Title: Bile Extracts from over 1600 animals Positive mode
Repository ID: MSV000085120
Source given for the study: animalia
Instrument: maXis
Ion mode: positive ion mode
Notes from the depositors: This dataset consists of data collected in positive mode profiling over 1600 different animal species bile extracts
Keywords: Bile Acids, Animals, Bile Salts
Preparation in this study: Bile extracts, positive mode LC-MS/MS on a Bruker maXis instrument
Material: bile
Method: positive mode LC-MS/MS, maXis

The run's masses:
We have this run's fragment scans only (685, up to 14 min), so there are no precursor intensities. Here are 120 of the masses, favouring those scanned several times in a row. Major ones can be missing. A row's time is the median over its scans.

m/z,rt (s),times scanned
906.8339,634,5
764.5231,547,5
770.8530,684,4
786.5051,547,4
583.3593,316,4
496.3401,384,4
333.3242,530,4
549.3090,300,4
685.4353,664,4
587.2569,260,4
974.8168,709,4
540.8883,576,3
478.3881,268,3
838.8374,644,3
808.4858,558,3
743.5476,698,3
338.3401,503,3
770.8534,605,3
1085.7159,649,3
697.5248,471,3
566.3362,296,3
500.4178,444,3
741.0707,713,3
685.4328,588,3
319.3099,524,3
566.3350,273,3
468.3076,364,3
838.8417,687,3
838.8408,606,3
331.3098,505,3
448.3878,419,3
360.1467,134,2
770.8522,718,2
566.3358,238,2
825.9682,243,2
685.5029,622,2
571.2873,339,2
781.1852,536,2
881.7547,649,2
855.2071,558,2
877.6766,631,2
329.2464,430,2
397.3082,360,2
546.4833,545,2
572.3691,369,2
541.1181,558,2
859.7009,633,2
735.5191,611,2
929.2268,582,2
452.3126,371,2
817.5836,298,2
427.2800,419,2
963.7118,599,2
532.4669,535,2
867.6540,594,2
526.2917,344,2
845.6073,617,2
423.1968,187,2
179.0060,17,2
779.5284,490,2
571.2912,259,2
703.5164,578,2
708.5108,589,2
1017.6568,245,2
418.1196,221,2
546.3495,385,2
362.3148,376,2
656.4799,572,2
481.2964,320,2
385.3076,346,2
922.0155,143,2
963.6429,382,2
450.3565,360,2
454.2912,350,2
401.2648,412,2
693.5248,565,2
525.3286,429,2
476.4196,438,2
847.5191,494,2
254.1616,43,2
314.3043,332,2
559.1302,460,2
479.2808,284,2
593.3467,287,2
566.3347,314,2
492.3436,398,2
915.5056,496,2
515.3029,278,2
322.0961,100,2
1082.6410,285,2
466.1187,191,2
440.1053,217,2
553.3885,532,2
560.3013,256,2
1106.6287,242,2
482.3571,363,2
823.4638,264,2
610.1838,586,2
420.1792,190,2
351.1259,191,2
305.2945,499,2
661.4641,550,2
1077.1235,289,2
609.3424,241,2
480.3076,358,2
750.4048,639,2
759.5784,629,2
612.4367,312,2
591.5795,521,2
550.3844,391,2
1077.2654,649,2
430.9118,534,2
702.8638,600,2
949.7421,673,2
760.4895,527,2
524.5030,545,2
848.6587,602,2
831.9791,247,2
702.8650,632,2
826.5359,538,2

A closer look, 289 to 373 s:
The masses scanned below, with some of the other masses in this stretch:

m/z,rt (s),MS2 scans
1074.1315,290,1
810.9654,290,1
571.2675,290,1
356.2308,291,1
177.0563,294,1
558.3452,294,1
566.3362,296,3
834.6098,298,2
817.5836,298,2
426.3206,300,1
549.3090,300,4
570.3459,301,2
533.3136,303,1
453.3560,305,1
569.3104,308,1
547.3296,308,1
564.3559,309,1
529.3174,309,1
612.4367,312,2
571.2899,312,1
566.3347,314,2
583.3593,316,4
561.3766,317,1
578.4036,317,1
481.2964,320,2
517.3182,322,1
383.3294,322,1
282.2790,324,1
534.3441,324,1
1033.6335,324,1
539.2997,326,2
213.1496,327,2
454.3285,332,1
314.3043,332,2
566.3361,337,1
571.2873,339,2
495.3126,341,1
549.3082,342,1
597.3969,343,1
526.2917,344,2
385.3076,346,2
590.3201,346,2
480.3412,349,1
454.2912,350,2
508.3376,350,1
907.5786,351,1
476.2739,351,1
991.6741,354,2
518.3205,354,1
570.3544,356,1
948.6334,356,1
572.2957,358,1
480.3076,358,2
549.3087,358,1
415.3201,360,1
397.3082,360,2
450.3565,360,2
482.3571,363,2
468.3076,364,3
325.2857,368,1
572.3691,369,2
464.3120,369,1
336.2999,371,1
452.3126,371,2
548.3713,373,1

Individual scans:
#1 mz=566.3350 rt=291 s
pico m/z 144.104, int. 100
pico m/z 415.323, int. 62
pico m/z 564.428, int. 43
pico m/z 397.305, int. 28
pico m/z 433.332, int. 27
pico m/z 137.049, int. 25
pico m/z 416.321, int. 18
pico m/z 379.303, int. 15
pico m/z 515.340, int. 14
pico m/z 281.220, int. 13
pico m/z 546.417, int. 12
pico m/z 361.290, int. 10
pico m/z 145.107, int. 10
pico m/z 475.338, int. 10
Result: The ion is C27H52NO9S+. This ion alone may not settle the call.

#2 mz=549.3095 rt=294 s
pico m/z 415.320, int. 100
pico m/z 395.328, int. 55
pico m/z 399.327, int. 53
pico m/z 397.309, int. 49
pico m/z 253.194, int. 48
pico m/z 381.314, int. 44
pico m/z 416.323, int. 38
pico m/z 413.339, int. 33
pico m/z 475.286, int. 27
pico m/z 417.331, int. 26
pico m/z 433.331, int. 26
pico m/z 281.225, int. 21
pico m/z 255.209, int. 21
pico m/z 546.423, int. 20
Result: C27H49O9S+; most likely C27H48O9S as [M+H]+. No structure assigned. Much of the strong signal is not assigned to this ion.

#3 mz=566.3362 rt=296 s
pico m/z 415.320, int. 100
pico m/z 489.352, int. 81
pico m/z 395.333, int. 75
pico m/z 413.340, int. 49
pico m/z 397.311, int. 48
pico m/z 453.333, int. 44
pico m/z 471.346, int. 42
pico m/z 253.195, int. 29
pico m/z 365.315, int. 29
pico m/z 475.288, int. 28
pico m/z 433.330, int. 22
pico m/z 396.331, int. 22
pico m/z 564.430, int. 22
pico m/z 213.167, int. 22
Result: Elutes with scan 2, and the two masses fit one molecule, C27H48O9S, as [M+H]+ there and [M+NH4]+ here. So this ion is probably C27H52NO9S+.

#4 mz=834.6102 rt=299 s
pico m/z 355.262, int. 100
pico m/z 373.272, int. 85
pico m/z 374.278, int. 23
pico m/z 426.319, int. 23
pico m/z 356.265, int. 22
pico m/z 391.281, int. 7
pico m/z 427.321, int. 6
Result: The ion is C48H84NO10+. Likely class: Steroids and steroid derivatives.
Fragment ions:
  355.262: C24H35O2+
  373.272: C24H37O3+
  391.281: C24H39O4+
  426.319: C24H44NO5+

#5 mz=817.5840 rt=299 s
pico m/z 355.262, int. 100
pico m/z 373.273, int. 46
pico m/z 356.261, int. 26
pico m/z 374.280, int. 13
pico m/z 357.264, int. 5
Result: The ion is C48H81O10+. Likely class: Steroids and steroid derivatives.
Fragment ions:
  355.262: C24H35O2+
  373.273: C24H37O3+
  374.280: C24H38O3+•

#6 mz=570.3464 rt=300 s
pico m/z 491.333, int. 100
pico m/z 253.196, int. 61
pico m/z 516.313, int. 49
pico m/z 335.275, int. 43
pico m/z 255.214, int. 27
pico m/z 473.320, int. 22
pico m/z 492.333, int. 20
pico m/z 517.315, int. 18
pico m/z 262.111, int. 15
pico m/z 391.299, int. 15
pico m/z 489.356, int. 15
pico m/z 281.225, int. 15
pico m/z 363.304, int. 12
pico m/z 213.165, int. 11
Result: C30H52NO7S+; most likely C30H51NO7S as [M+H]+. No structure assigned. Likely class: Steroids and steroid derivatives. This scan alone may not settle the call.
Ranked candidates:
  CC(C=CC(C)C1CCC2C3C(O)CC4CC(O)CCC4(C)C3CC(O)C12C)C(C)C(=O)NCCS(=O)(=O)O as [M+H]+ (in silico), p=9%
  CC(CCC(C)(O)C(C)C(=O)NCCS(=O)(=O)O)C1CCC2C3C(O)CC4CC(O)CCC4(C)C3CC(O)C12C as [M+H-H2O]+ (in silico), p=4%
  something else, p=87%
Fragment ions:
  213.165: C13H25S+
  253.196: C19H25+
  255.214: C16H31S+
  262.111: C11H20NO4S+
  281.225: C21H29+
  335.275: C22H39S+
  363.304: C27H39+
  391.299: C28H39O+
  489.356: C30H49O5+ (loss of H3NO2S)
  491.333: C29H47O6+ (loss of CH5NOS)
  516.313: C30H46NO4S+ (loss of 3 H2O)

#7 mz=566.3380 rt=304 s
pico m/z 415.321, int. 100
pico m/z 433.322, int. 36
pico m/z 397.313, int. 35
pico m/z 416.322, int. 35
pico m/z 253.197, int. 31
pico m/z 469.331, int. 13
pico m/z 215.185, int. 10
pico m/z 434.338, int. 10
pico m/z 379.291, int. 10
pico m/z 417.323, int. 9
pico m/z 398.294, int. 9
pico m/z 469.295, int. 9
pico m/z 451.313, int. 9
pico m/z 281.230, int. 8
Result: Elutes with scan 2, and together they fit one molecule, C27H48O9S, as [M+H]+ there and [M+NH4]+ here. That would make the ion C27H52NO9S+.
Fragment ions:
  253.197: C16H29S+
  281.230: C18H33S+
  397.313: C24H45O2S+
  415.321: C24H47O3S+
  469.295: C26H45O5S+

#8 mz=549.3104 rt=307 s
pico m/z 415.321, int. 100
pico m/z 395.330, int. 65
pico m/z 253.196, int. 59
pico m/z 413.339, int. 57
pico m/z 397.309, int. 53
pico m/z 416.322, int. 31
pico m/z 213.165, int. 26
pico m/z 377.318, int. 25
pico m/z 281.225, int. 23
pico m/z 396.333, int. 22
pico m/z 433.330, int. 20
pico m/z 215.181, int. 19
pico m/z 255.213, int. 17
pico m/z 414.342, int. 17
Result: The ion is C27H49O9S+. This scan alone may not settle the call.

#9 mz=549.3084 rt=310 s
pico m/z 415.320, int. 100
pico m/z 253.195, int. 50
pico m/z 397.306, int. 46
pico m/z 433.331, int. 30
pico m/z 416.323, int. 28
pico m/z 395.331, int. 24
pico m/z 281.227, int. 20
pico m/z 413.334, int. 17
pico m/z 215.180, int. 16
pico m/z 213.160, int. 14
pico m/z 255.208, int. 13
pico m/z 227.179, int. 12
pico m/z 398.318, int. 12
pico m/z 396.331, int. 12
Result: The ion is C27H49O9S+. This scan alone may not settle the call.

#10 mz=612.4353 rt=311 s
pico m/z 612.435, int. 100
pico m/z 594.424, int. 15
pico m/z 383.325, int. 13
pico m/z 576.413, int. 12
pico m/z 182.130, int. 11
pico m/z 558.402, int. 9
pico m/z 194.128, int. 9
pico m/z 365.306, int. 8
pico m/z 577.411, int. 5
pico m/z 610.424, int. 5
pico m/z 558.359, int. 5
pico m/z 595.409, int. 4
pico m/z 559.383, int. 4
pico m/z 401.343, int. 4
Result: Ion formula probably C36H58N3O5+.
Fragment ions:
  194.128: C10H16N3O+
  365.306: C23H41O3+
  383.325: C22H43N2O3+
  401.343: C27H45O2+
  576.413: C36H54N3O3+ (loss of 2 H2O)
  594.424: C36H56N3O4+ (loss of H2O)
  595.409: C36H55N2O5+ (loss of NH3)
  612.435: C36H58N3O5+ precursor

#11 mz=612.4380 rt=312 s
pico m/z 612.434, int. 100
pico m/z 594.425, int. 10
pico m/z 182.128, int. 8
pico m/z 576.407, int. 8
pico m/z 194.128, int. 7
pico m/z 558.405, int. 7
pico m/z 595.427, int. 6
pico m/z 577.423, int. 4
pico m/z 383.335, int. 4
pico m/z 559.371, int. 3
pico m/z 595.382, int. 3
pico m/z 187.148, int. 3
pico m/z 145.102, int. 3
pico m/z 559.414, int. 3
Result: Ion formula probably C36H58N3O5+. This scan alone may not settle the call.
Fragment ions:
  182.128: C9H16N3O+
  187.148: C14H19+
  194.128: C10H16N3O+
  558.405: C36H52N3O2+ (loss of 3 H2O)
  577.423: C36H55N3O3+•
  594.425: C36H56N3O4+ (loss of H2O)
  612.434: C36H58N3O5+ precursor

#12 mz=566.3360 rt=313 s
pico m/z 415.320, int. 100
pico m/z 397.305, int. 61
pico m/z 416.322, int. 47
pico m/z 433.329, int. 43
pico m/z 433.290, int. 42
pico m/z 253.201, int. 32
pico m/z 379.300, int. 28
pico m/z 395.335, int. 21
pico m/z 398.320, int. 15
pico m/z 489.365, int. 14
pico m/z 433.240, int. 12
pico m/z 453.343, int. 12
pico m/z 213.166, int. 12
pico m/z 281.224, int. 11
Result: Ion formula probably C27H52NO9S+. This ion alone may not settle the call.
Fragment ions:
  213.166: C13H25S+
  379.300: C24H43OS+
  395.335: C25H47OS+
  415.320: C24H47O3S+
  453.343: C23H49O8+

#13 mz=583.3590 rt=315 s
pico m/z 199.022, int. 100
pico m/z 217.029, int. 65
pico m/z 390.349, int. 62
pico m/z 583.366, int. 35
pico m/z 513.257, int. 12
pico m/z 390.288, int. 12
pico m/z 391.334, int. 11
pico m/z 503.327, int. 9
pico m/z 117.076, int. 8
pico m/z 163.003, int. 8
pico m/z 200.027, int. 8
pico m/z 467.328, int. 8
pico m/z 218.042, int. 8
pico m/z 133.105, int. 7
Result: Ion formula probably C33H52NaO7+.
Fragment ions:
  390.288: C26H39NaO+•
  583.366: C33H52NaO7+ precursor

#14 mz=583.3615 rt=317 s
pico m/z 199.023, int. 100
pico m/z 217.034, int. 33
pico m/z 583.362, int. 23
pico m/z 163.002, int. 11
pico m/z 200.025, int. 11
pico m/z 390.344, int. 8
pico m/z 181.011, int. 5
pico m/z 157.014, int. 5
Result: Ion formula probably C33H52NaO7+.
Ranked candidates for C33H52O7 [M+Na]+:
  Vitamin D3 glucosiduronate, C=C1CCC(OC2OC(C(=O)O)C(O)C(O)C2O)CC1=CC=C1CCCC2(C)C1CCC2C(C)CCCC(C)C, p=16%
  CC(C)=CCCC(C)C1CCC2C3CC=C4CC(OC5OC(C(=O)O)C(O)C(O)C5O)CCC4(C)C3CCC12C (in silico), p=4%
  something else, p=80%
Fragment ions:
  157.014: C6H5O5+
  181.011: C6H6NaO5+
  199.023: C8H7O6+
  217.034: C8H9O7+
  583.362: C33H52NaO7+ precursor

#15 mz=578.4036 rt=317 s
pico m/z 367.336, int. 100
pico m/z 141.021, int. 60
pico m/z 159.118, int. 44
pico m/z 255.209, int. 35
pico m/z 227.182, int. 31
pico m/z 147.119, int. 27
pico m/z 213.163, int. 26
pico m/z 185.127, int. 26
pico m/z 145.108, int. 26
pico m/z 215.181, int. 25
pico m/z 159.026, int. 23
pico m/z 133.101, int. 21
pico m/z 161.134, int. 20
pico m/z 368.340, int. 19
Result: Ion formula probably C33H56NO7+.
Fragment ions:
  133.101: C10H13+
  161.134: C12H17+
  213.163: C16H21+
  215.181: C16H23+
  255.209: C19H27+
  367.336: C27H43+

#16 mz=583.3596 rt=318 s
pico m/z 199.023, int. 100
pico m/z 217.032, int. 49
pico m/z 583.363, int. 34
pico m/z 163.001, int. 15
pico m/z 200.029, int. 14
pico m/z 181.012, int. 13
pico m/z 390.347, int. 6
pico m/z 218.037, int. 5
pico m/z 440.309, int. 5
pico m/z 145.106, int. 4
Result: Ion formula probably C33H52NaO7+.
Ranked candidates for C33H52O7 [M+Na]+:
  Vitamin D3 glucosiduronate, C=C1CCC(OC2OC(C(=O)O)C(O)C(O)C2O)CC1=CC=C1CCCC2(C)C1CCC2C(C)CCCC(C)C, p=16%
  CC(C)=CCCC(C)C1CCC2C3CC=C4CC(OC5OC(C(=O)O)C(O)C(O)C5O)CCC4(C)C3CCC12C (in silico), p=4%
  something else, p=80%
Fragment ions:
  181.012: C8H5O5+
  217.032: C6H10NaO7+
  583.363: C33H52NaO7+ precursor

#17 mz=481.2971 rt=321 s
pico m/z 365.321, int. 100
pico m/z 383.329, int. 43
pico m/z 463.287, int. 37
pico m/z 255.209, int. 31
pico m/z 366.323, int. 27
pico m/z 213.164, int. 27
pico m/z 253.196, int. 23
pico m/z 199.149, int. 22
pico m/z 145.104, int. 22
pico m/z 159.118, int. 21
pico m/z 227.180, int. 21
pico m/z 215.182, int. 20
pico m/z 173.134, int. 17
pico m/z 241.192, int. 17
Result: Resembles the [M+H-2H2O]+ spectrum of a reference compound (CC(CCCC(C)(O)COS(=O)(=O)O)C1CCC2C3C(O)CC4CC(O)CCC4(C)C3CC(O)C12C, m/z 497.2931); the precursor differs by -O. (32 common, 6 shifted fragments) That gives C27H45O5S+. The formula is firmer than the structure.
Fragment ions:
  145.104: C8H17S+
  199.149: C15H19+
  213.164: C16H21+
  215.182: C13H27S+
  227.180: C17H23+
  253.196: C19H25+
  255.209: C19H27+
  365.321: C24H45S+
  383.329: C27H43O+ (loss of H2O4S)
  463.287: C27H43O4S+ (loss of H2O)

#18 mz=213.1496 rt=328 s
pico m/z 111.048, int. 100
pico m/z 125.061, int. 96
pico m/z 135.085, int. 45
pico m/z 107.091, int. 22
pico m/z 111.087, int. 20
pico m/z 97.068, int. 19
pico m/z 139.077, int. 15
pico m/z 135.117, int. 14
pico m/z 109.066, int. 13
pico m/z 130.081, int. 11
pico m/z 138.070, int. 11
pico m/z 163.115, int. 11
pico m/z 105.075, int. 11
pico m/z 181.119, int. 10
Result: Ion formula probably C12H21O3+. The call may need more than this one scan. Much of the strong signal is not assigned to this ion.

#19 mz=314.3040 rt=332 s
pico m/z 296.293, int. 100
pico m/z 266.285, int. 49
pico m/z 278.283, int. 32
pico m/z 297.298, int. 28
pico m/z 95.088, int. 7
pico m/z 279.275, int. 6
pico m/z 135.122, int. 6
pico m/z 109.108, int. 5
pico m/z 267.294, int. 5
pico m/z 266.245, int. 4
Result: Ion formula probably C19H40NO2+. This ion alone may not settle the call.
Fragment ions:
  266.285: C18H36N+ (loss of CH4O2)
  278.283: C19H36N+ (loss of 2 H2O)
  296.293: C19H38NO+ (loss of H2O)

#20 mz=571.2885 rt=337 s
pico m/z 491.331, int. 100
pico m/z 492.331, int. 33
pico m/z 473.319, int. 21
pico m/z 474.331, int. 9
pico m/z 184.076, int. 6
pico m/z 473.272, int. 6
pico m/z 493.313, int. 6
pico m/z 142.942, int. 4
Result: C27H48NaO9S+; most likely C27H48O9S as [M+Na]+. No structure assigned. Likely class: Steroids and steroid derivatives.
Fragment ions:
  142.942: C2NaO4S+
  491.331: C27H48NaO6+ (loss of SO3)
  493.313: C26H46NaO7+ (loss of CH2O2S)

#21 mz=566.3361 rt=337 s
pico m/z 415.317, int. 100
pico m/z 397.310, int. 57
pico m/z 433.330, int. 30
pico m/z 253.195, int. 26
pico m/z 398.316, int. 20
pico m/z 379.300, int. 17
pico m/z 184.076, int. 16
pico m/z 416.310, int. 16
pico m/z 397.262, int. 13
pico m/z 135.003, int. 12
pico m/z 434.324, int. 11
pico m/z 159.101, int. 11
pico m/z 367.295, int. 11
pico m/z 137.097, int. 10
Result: Elutes with scan 20, and the two masses fit one molecule, C27H48O9S, as [M+Na]+ there and [M+NH4]+ here. That would make the ion C27H52NO9S+.
Fragment ions:
  137.097: C9H13O+
  159.101: C8H15O3+
  184.076: C12H10NO+
  253.195: C19H25+
  379.300: C24H43OS+
  397.262: C19H41O6S+
  397.310: C24H45O2S+

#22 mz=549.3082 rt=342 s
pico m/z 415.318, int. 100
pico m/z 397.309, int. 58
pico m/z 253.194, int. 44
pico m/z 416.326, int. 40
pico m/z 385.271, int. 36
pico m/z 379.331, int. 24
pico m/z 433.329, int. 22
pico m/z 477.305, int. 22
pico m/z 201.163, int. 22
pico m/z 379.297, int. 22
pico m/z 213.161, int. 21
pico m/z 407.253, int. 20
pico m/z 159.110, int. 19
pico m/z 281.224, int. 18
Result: Appears at about the same time as scan 20, and together they fit one molecule, C27H48O9S, as [M+Na]+ there and [M+H]+ here. The ion is then C27H49O9S+.

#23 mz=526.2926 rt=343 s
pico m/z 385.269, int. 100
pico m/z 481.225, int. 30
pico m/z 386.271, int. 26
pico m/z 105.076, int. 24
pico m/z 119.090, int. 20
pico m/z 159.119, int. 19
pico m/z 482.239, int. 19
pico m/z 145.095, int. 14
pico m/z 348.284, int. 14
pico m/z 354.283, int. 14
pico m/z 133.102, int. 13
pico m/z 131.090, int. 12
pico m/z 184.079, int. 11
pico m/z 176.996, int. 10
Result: The ion is C27H45NO7P+.

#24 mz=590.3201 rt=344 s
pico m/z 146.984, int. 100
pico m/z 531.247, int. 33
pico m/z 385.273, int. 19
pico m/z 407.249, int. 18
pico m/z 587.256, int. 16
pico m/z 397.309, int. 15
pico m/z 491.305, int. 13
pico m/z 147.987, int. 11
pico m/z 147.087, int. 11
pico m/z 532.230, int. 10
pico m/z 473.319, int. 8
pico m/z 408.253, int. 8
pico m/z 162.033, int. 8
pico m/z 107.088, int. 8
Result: A weak lead: LPC 22:6, C30H50NO7P, [M+Na]+.
Fragment ions:
  146.984: C4H4O4P+
  473.319: C29H46O3P+
  531.247: C27H41NaO7P+ (loss of C3H9N)

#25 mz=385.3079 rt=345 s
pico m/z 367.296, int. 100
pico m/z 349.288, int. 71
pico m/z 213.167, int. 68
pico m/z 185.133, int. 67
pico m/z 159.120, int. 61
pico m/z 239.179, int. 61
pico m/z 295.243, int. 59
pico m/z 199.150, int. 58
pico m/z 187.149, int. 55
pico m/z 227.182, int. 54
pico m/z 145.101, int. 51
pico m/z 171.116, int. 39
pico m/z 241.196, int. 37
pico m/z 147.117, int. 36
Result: C26H41O2+; most likely C26H44O4 as [M+H-2H2O]+. No structure assigned.

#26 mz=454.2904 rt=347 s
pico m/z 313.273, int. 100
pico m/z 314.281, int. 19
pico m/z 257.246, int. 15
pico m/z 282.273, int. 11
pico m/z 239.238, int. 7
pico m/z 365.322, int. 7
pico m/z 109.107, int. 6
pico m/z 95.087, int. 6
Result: LPE 16:0, C21H44NO7P, [M+H]+; lysophosphatidylethanolamine by its class-specific fragments.
Fragment ions:
  239.238: C16H31O+
  257.246: C16H33O2+
  313.273: C19H37O3+

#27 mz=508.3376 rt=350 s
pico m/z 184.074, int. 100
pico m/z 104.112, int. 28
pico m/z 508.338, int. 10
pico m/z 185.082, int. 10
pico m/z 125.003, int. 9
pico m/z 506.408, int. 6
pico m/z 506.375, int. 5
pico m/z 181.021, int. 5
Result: A weak lead: LPC 17:1, C25H50NO7P, [M+H]+.
Fragment ions:
  185.082: C9H13O4+
  508.338: C25H51NO7P+ precursor

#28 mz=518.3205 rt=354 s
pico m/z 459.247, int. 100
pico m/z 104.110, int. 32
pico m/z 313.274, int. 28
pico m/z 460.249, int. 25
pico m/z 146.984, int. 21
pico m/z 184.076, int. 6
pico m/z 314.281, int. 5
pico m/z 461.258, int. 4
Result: Lipid LPC 16:0 (C24H50NO7P, [M+Na]+); chains and positions are not fixed.
Fragment ions:
  146.984: C4H4O4P+
  184.076: C12H10NO+
  313.274: C19H37O3+
  459.247: C21H41NaO7P+ (loss of C3H9N)

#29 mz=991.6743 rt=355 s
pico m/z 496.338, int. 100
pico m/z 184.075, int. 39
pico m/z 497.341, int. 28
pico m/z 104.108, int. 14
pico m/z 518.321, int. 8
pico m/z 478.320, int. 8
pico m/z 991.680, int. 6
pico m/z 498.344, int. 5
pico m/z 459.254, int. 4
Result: Comes out with scan 28, and the two masses fit one molecule, C24H50NO7P, as [M+Na]+ there and [2M+H]+ here. So this ion is probably C48H101N2O14P2+.
Fragment ions:
  184.075: C12H10NO+
  991.680: C48H101N2O14P2+ precursor

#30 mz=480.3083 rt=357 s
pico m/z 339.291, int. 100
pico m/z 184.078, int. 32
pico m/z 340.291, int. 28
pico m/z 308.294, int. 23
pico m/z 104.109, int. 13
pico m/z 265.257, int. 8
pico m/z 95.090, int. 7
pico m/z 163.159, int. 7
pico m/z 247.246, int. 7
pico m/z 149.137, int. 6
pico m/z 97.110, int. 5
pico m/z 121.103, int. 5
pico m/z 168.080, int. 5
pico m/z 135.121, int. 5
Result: The ion is C23H47NO7P+. Likely class: Glycerophospholipids. This scan alone may not settle the call.
Fragment ions:
  168.080: C12H10N+
  308.294: C20H38NO+
  339.291: C21H39O3+

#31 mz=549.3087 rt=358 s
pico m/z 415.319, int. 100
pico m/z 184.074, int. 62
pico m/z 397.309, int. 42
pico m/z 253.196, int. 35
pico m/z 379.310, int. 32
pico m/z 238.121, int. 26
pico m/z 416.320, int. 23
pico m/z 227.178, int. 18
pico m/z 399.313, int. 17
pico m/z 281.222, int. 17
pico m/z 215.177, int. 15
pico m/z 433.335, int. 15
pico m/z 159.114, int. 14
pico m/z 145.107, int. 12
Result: No confident match or formula.

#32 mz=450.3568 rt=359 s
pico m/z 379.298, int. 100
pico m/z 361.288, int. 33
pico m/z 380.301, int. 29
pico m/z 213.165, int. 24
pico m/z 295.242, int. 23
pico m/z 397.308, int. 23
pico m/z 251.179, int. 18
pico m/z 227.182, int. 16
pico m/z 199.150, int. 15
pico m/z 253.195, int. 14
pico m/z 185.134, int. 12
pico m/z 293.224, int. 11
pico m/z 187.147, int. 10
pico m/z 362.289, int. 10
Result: The ion is C27H48NO4+. This scan alone may not settle the call.

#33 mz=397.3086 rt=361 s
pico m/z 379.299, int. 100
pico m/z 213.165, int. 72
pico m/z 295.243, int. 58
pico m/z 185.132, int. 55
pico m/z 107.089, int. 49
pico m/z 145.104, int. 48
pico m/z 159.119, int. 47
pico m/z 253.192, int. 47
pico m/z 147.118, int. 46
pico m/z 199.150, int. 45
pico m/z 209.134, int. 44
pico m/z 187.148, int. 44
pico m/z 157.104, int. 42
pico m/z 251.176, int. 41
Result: Ion formula probably C27H41O2+. This scan alone may not settle the call.

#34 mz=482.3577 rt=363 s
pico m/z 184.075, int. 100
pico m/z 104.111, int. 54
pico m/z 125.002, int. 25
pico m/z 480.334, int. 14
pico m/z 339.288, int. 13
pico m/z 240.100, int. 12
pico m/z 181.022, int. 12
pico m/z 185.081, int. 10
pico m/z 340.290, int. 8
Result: Probably LPC O-16:0, C24H52NO6P, as [M+H]+.

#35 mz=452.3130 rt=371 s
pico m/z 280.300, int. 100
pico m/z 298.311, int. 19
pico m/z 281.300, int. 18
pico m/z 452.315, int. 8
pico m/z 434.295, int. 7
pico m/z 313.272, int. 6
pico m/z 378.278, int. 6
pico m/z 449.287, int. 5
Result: Probably LPE O-17:1, C22H46NO6P, as [M+H]+.
Fragment ions:
  280.300: C19H38N+
  298.311: C19H40NO+
  313.272: C19H37O3+
  378.278: C19H41NO4P+ (loss of C3H6O2)
  452.315: C22H47NO6P+ precursor

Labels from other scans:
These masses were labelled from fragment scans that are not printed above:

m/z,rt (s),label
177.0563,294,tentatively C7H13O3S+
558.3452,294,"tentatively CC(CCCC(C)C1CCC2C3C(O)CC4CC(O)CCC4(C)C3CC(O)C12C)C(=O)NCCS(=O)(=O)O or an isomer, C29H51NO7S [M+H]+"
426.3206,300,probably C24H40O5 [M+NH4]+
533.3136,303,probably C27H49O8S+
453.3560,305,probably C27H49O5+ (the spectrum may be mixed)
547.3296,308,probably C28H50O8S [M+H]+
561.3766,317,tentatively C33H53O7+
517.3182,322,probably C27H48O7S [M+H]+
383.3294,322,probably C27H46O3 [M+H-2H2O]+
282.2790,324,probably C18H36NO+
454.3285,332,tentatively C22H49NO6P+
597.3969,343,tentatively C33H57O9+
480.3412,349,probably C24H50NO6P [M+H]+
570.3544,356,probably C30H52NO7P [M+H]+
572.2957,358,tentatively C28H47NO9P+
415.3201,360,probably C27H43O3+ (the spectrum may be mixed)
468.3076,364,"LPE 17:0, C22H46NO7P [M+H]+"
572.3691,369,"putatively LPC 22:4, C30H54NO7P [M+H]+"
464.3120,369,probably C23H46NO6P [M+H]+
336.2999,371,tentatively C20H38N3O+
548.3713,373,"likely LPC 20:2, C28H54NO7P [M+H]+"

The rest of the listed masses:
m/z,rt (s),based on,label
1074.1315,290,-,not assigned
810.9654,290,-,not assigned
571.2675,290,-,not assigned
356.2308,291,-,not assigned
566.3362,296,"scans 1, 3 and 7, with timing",probably [M+NH4]+ of the molecule that gives 549.3090 (C27H48O9S)
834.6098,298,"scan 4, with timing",probably [2M+NH4]+ of the molecule that gives 426.3206 (C24H40O5)
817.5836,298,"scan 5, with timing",probably [2M+H]+ of the molecule that gives 426.3206 (C24H40O5)
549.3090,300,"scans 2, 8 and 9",probably C27H48O9S [M+H]+ (the spectrum may be mixed)
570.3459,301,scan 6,probably C30H51NO7S [M+H]+
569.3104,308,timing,probably [M+Na]+ of the molecule that gives 547.3296 (C28H50O8S)
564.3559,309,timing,probably [M+NH4]+ of the molecule that gives 547.3296 (C28H50O8S)
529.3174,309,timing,probably [M+H-H2O]+ of the molecule that gives 547.3296 (C28H50O8S)
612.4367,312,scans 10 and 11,tentatively C36H58N3O5+
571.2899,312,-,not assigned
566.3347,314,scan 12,tentatively C27H52NO9S+
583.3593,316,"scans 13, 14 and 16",tentatively C33H52NaO7+
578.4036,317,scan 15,tentatively C33H56NO7+
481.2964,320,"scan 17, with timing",probably [M+H-2H2O]+ of the molecule that gives 517.3182 (C27H48O7S)
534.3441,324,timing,probably [M+NH4]+ of the molecule that gives 517.3182 (C27H48O7S)
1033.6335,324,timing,probably [2M+H]+ of the molecule that gives 517.3182 (C27H48O7S)
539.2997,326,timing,probably [M+Na]+ of the molecule that gives 517.3182 (C27H48O7S)
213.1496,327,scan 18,tentatively C12H21O3+ (the spectrum may be mixed)
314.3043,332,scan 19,tentatively C19H40NO2+
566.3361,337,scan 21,tentatively C27H52NO9S+
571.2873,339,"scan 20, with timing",probably [M+Na]+ of the molecule that gives 549.3082 (C27H48O9S)
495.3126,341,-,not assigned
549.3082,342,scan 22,probably C27H48O9S [M+H]+ (the spectrum may be mixed)
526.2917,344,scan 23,probably C27H45NO7P+
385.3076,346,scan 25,probably C26H44O4 [M+H-2H2O]+
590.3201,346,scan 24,"tentatively LPC 22:6, C30H50NO7P [M+Na]+"
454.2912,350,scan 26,"LPE 16:0, C21H44NO7P [M+H]+"
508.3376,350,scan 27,"tentatively LPC 17:1, C25H50NO7P [M+H]+"
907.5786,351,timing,probably [2M+H]+ of the molecule that gives 454.2912 (LPE 16:0)
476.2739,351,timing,probably [M+Na]+ of the molecule that gives 454.2912 (LPE 16:0)
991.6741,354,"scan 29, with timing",probably [2M+H]+ of the molecule that gives 518.3205 (LPC 16:0)
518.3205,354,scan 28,"LPC 16:0, C24H50NO7P [M+Na]+"
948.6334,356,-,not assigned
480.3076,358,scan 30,probably C23H47NO7P+
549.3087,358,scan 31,not assigned
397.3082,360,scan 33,tentatively C27H41O2+
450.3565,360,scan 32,probably C27H48NO4+
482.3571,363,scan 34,"likely LPC O-16:0, C24H52NO6P [M+H]+"
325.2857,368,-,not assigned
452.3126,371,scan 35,"likely LPE O-17:1, C22H46NO6P [M+H]+"

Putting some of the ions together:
- At 300 s, 3 masses probably come from one molecule, C24H40O5: 426.3206 [M+NH4]+, 817.5836 [2M+H]+ and 834.6098 [2M+NH4]+.
- At 300 s, 2 masses probably come from one molecule, C27H48O9S: 549.3090 [M+H]+ and 566.3362 [M+NH4]+.
- At 308 s, 4 masses probably come from one molecule, C28H50O8S: 547.3296 [M+H]+, 569.3104 [M+Na]+, 564.3559 [M+NH4]+ and 529.3174 [M+H-H2O]+.
- At 322 s, 5 masses probably come from one molecule, C27H48O7S: 517.3182 [M+H]+, 539.2997 [M+Na]+, 534.3441 [M+NH4]+, 481.2964 [M+H-2H2O]+ and 1033.6335 [2M+H]+.
- At 342 s, 2 masses probably come from one molecule, C27H48O9S: 549.3082 [M+H]+ and 571.2873 [M+Na]+.
- At 350 s, 3 masses probably come from one molecule, LPE 16:0 (C21H44NO7P): 454.2912 [M+H]+, 476.2739 [M+Na]+ and 907.5786 [2M+H]+.
- At 354 s, 2 masses probably come from one molecule, LPC 16:0 (C24H50NO7P): 518.3205 [M+Na]+ and 991.6741 [2M+H]+.